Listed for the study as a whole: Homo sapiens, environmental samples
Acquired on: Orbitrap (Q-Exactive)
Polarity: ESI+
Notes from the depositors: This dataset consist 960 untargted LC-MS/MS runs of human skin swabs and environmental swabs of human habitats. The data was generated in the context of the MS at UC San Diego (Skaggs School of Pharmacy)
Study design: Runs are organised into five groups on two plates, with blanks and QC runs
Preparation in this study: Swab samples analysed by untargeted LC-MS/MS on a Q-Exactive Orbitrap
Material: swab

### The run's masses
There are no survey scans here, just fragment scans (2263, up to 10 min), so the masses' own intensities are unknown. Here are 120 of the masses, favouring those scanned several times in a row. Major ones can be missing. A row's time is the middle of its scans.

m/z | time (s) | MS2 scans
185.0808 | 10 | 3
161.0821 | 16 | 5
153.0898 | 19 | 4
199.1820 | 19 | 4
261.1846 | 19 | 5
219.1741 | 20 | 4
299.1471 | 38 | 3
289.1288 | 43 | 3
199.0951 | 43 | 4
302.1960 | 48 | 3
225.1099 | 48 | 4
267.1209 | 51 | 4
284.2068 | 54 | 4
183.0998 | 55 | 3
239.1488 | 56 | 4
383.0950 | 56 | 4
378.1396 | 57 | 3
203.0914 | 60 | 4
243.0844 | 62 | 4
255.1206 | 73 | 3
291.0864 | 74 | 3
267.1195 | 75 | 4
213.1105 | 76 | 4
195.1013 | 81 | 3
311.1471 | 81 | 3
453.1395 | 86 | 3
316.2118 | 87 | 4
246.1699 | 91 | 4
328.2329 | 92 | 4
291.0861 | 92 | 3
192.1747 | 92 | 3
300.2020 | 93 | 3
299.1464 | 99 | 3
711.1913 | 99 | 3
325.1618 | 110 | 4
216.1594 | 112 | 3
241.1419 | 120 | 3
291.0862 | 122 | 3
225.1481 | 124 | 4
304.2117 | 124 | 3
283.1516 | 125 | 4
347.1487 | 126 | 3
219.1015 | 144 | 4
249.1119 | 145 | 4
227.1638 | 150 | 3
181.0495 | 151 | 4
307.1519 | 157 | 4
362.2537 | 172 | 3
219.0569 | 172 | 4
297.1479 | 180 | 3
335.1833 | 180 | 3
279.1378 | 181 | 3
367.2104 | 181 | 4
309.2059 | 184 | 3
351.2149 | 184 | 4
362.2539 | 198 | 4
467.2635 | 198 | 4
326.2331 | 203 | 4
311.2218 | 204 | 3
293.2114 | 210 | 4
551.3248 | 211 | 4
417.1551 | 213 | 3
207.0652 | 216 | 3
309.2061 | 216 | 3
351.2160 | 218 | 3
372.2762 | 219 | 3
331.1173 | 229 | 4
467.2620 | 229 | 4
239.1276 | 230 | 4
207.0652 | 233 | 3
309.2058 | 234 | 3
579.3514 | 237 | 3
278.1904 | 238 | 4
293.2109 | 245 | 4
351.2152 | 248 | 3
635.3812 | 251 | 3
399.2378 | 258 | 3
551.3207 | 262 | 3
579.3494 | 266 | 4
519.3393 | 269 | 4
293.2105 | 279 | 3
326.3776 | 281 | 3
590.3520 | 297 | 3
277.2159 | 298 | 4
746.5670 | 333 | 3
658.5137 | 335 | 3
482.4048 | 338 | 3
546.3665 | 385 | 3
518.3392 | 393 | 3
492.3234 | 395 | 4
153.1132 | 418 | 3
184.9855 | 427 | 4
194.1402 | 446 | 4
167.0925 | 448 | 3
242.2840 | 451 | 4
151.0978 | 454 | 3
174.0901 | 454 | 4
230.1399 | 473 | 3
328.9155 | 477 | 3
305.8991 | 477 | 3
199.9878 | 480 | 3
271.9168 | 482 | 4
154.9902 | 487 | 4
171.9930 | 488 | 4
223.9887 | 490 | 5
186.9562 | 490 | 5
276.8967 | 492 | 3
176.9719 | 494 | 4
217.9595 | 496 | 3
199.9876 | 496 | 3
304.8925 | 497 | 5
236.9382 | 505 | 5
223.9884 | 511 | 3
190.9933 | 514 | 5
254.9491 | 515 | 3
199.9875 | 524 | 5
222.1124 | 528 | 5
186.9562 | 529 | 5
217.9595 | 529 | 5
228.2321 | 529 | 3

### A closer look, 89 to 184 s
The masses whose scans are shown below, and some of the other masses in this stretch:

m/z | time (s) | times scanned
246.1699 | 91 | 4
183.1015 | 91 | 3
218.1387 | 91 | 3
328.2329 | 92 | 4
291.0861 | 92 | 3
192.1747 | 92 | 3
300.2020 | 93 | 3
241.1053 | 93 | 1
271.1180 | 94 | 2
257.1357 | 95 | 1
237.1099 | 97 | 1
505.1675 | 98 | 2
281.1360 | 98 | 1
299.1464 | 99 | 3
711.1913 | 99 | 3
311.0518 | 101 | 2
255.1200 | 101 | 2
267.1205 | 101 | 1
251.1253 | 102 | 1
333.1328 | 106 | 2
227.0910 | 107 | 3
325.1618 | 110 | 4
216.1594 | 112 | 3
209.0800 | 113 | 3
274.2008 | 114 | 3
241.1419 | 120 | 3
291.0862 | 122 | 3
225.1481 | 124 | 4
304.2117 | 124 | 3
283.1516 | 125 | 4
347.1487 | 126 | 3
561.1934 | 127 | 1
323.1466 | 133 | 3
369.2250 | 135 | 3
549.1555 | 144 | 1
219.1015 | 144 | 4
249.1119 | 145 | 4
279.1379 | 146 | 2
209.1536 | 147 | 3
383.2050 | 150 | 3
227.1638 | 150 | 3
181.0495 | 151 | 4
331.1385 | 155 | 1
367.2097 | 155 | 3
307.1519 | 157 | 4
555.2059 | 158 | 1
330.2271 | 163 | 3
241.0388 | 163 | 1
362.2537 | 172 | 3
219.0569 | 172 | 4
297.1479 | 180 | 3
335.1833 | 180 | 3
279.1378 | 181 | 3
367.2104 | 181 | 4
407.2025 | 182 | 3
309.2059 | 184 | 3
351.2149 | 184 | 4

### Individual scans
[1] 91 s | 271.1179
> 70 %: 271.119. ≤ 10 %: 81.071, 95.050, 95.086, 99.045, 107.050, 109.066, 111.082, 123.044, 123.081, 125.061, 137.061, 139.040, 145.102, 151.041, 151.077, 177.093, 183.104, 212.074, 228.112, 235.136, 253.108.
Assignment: Tentative composition C13H19O6+. May be an in-source fragment.

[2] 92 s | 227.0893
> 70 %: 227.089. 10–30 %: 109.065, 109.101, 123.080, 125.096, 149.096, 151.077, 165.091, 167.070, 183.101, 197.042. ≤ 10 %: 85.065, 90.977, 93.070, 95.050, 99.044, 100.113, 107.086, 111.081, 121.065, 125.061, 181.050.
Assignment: Ion formula C9H16NaO5+; adduct and structure open. This ion alone may not settle the call.

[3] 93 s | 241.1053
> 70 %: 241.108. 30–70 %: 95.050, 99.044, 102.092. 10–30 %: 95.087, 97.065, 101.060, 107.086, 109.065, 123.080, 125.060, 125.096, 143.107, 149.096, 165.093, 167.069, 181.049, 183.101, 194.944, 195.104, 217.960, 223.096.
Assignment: Tentative composition C12H17O5+. Confidence 0.83.
Fragment ions:
- m/z 95.050 C6H7O+
- m/z 97.065 C6H9O+
- m/z 99.044 C5H7O2+
- m/z 101.060 C5H9O2+
- m/z 107.086 C8H11+
- m/z 109.065 C7H9O+
- m/z 125.060 C7H9O2+
- m/z 143.107 C8H15O2+ (loss of C4H2O3)
- m/z 149.096 C10H13O+ (loss of C2H4O4)
- m/z 167.069 C9H11O3+ (loss of C3H6O2)
- m/z 181.049 C9H9O4+ (loss of C3H8O)
- m/z 183.101 C10H15O3+ (loss of C2H2O2)
- m/z 223.096 C12H15O4+ (loss of H2O)
- m/z 241.108 C12H17O5+ precursor

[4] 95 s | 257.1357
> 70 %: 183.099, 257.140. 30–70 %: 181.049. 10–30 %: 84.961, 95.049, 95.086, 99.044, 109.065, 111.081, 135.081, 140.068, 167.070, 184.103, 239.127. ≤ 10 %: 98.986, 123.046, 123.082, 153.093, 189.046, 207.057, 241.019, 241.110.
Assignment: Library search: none. No formula scored well. Fragments with one fitting formula: 95.086 C7H11+.

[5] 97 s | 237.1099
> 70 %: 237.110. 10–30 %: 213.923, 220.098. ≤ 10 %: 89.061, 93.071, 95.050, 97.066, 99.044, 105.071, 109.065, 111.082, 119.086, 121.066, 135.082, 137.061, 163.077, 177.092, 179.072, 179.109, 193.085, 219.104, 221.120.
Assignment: Likely formula C11H18O4 ([M+Na]+, ion C11H18NaO4+).

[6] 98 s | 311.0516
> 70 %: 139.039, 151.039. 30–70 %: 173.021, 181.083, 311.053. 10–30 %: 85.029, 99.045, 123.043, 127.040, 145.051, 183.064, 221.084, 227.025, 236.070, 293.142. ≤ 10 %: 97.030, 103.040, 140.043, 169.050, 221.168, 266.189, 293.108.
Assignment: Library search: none. No formula scored well. Fragments with one fitting formula: 139.039 C7H7O3+, 85.029 C4H5O2+.

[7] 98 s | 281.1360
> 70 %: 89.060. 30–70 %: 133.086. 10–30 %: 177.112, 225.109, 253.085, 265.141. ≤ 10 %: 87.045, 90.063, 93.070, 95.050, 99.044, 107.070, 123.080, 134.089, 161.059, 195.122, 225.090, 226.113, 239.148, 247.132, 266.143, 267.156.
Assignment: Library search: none. No formula scored well. Fragments with one fitting formula: 133.086 C6H13O3+, 89.060 C4H9O2+.

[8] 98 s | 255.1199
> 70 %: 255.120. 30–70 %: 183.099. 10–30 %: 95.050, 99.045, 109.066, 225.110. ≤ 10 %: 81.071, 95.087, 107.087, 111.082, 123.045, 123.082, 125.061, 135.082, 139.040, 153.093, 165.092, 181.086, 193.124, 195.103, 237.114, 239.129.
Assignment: Tentative composition C11H20NaO5+. This ion alone may not settle the call.

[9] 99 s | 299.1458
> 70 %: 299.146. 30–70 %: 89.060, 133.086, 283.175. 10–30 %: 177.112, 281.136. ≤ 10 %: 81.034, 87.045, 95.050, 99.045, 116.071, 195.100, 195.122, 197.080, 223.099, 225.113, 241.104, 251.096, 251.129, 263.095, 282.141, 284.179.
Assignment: Tentative composition C13H24NaO6+. This scan alone may not settle the call. Confidence 0.53.
Fragment ions:
- m/z 81.034 C5H5O+
- m/z 89.060 C4H9O2+
- m/z 95.050 C6H7O+
- m/z 133.086 C6H13O3+
- m/z 177.112 C8H17O4+
- m/z 195.122 C8H19O5+
- m/z 197.080 C10H13O4+
- m/z 241.104 C10H18NaO5+ (loss of C3H6O)
- m/z 281.136 C13H22NaO5+ (loss of H2O)
- m/z 299.146 C13H24NaO6+ precursor

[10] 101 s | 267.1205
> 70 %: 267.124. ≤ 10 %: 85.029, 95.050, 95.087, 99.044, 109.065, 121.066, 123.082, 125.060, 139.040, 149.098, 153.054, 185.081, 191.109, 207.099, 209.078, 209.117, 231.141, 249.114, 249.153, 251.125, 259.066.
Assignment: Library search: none. No formula scored well. Neutral losses: C2H4O2 to 207.099. Fragments with one fitting formula: 125.060 C7H9O2+, 109.065 C7H9O+, 99.044 C5H7O2+, 85.029 C4H5O2+.

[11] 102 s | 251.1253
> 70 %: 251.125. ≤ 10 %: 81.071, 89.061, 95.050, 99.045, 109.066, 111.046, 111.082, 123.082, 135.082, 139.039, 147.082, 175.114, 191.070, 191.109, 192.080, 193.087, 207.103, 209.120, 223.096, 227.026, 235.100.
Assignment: Tentative composition C12H20NaO4+. This scan alone may not settle the call.

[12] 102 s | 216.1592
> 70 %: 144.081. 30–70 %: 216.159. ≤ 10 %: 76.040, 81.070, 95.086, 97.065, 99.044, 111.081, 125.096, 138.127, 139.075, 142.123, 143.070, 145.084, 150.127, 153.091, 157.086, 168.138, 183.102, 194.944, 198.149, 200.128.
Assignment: Ion formula C11H22NO3+; adduct and structure open. Much of the strong signal is not assigned to this ion.

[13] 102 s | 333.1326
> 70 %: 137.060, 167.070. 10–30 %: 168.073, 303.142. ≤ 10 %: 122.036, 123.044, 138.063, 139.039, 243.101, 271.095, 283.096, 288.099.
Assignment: Ion formula C18H21O6+; adduct and structure open. Confidence 1.00.
Fragment ions:
- m/z 137.060 C8H9O2+
- m/z 167.070 C9H11O3+

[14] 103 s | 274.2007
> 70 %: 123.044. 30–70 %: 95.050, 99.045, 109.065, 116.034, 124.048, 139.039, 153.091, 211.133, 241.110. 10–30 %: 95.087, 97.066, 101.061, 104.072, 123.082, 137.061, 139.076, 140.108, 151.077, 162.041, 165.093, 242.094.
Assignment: Tentative composition C14H28NO4+. This scan alone may not settle the call.

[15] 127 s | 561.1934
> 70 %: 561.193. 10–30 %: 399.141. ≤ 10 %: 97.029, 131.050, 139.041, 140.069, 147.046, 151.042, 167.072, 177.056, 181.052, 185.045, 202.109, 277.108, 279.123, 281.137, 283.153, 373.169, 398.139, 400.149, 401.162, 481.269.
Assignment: Likely formula C26H34O12 ([M+Na]+, ion C26H34NaO12+). Confidence 0.95.
Fragment ions:
- m/z 97.029 C5H5O2+
- m/z 185.045 C8H9O5+
- m/z 277.108 C15H17O5+
- m/z 279.123 C15H19O5+
- m/z 281.137 C13H22NaO5+
- m/z 373.169 C14H29O11+
- m/z 399.141 C20H24NaO7+
- m/z 400.149 C20H25NaO7+•
- m/z 561.193 C26H34NaO12+ precursor

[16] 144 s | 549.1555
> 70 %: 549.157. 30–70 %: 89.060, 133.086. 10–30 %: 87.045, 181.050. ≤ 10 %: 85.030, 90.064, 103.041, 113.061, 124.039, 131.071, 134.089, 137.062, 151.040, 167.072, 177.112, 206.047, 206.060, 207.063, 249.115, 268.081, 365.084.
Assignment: Likely formula C24H30O13 ([M+Na]+, ion C24H30NaO13+). Confidence 0.91.
Candidates for C24H30O13 [M+Na]+, with the chance of each:
- COc1cc(C(=O)OCC2OC(Oc3c(OC)cc(CO)cc3OC)C(O)C(O)C2O)cc(OC)c1O (in silico), p=0.17
- COc1cc(C(=O)OCC2OC(Oc3cc(OC)c(OC)c(OC)c3)C(O)C(O)C2O)cc(OC)c1O, p=0.05
- something else, p=0.78
Fragment ions:
- m/z 87.045 C4H7O2+
- m/z 89.060 C4H9O2+
- m/z 131.071 C6H11O3+
- m/z 133.086 C6H13O3+
- m/z 177.112 C8H17O4+
- m/z 181.050 C9H9O4+
- m/z 207.063 C9H12NaO4+
- m/z 365.084 C15H18NaO9+
- m/z 549.157 C24H30NaO13+ precursor

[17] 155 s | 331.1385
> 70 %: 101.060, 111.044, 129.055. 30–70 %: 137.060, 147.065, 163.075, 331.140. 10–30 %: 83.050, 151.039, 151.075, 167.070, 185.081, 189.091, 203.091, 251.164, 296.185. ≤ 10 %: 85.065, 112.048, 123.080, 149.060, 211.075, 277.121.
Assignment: Likely formula C15H22O8 ([M+H]+, ion C15H23O8+). Confidence 0.75.
Fragment ions:
- m/z 83.050 C5H7O+
- m/z 85.065 C5H9O+
- m/z 101.060 C5H9O2+
- m/z 111.044 C6H7O2+
- m/z 129.055 C6H9O3+
- m/z 137.060 C8H9O2+
- m/z 147.065 C6H11O4+
- m/z 149.060 C9H9O2+
- m/z 151.039 C8H7O3+
- m/z 151.075 C9H11O2+
- m/z 163.075 C10H11O2+
- m/z 167.070 C9H11O3+
- m/z 185.081 C9H13O4+
- m/z 189.091 C12H13O2+
- m/z 203.091 C9H15O5+
- m/z 211.075 C14H11O2+
- m/z 331.140 C15H23O8+ precursor

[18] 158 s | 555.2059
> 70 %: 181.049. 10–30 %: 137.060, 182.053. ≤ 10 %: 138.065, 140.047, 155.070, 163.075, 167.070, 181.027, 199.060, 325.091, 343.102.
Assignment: Likely formula C26H34O13 ([M+H]+, ion C26H35O13+). Confidence 0.99. Likely class: Tannins.
Candidates for C26H34O13 [M+H]+, with the chance of each:
- COc1cc(C(=O)OCC2OC(Oc3c(OC)cc(CCCO)cc3OC)C(O)C(O)C2O)cc(OC)c1O (in silico), p=0.12
- something else, p=0.88
Fragment ions:
- m/z 137.060 C8H9O2+
- m/z 155.070 C8H11O3+
- m/z 181.049 C9H9O4+
- m/z 199.060 C9H11O5+
- m/z 325.091 C15H17O8+
- m/z 343.102 C15H19O9+

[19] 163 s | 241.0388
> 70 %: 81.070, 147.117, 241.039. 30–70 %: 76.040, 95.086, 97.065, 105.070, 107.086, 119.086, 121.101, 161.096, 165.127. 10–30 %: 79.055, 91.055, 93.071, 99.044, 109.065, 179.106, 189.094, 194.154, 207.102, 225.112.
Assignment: Ion formula C12H11NaO2P+; adduct and structure open. This ion alone may not settle the call.

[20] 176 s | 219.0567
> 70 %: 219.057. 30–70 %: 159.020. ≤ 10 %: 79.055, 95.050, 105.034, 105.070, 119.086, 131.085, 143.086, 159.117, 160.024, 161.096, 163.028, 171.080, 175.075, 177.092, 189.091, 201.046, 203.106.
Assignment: Ion formula C12H12O2P+; adduct and structure open.

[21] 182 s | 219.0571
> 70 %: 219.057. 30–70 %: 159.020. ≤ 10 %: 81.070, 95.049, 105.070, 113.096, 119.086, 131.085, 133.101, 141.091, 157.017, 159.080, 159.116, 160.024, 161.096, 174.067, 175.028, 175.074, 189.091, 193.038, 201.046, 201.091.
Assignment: Ion formula C12H12O2P+; adduct and structure open. This scan alone may not settle the call.

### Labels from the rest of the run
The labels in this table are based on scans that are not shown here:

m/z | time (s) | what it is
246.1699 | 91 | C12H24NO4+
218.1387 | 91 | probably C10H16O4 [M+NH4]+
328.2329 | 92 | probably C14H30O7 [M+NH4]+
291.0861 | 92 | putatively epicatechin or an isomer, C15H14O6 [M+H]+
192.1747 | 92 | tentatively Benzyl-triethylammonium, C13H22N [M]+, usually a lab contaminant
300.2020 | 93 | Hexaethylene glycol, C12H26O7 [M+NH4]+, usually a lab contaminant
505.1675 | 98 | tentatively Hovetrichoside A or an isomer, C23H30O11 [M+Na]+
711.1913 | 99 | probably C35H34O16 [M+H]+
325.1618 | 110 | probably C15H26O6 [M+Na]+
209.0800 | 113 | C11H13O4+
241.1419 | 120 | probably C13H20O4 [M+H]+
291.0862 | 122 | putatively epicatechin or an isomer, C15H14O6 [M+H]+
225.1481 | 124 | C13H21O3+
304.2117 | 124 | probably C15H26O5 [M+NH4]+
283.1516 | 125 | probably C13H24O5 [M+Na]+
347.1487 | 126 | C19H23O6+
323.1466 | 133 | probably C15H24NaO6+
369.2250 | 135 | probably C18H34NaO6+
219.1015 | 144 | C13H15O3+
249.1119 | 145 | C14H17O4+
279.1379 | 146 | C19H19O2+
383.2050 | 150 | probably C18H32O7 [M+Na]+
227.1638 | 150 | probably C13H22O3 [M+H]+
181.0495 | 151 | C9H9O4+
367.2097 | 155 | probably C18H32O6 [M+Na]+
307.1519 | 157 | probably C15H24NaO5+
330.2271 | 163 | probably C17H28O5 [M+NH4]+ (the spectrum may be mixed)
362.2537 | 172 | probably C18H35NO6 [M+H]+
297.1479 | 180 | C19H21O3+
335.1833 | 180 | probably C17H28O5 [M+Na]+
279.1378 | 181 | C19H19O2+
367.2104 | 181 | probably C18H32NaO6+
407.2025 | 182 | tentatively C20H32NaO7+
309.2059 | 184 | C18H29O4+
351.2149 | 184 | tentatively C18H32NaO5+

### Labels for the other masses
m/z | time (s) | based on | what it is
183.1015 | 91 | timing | probably [M+H-H2O]+ of the molecule that gives 218.1387 (C10H16O4)
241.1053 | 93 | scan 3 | tentatively C12H17O5+
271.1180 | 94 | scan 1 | tentatively C13H19O6+
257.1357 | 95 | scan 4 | unknown
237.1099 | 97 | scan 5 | probably C11H18O4 [M+Na]+
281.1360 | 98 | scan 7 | unknown
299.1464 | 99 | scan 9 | tentatively C13H24NaO6+
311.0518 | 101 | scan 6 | unknown
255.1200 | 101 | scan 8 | tentatively C11H20NaO5+
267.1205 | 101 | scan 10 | unknown
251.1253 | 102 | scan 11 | tentatively C12H20NaO4+
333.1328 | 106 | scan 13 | C18H21O6+
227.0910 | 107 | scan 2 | probably C9H16NaO5+
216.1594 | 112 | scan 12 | probably C11H22NO3+ (the spectrum may be mixed)
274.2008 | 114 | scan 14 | tentatively C14H28NO4+
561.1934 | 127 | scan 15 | probably C26H34O12 [M+Na]+
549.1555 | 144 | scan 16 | probably C24H30O13 [M+Na]+
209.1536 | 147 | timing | probably [M+H-H2O]+ of the molecule that gives 227.1638 (C13H22O3)
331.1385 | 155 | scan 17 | probably C15H22O8 [M+H]+
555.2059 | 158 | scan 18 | probably C26H34O13 [M+H]+
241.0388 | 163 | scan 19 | probably C12H11NaO2P+
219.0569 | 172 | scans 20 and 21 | probably C12H12O2P+

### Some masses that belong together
- At 91 s, 2 masses probably come from one molecule, C10H16O4: 218.1387 [M+NH4]+ and 183.1015 [M+H-H2O]+.
- At 150 s, 2 masses probably come from one molecule, C13H22O3: 227.1638 [M+H]+ and 209.1536 [M+H-H2O]+.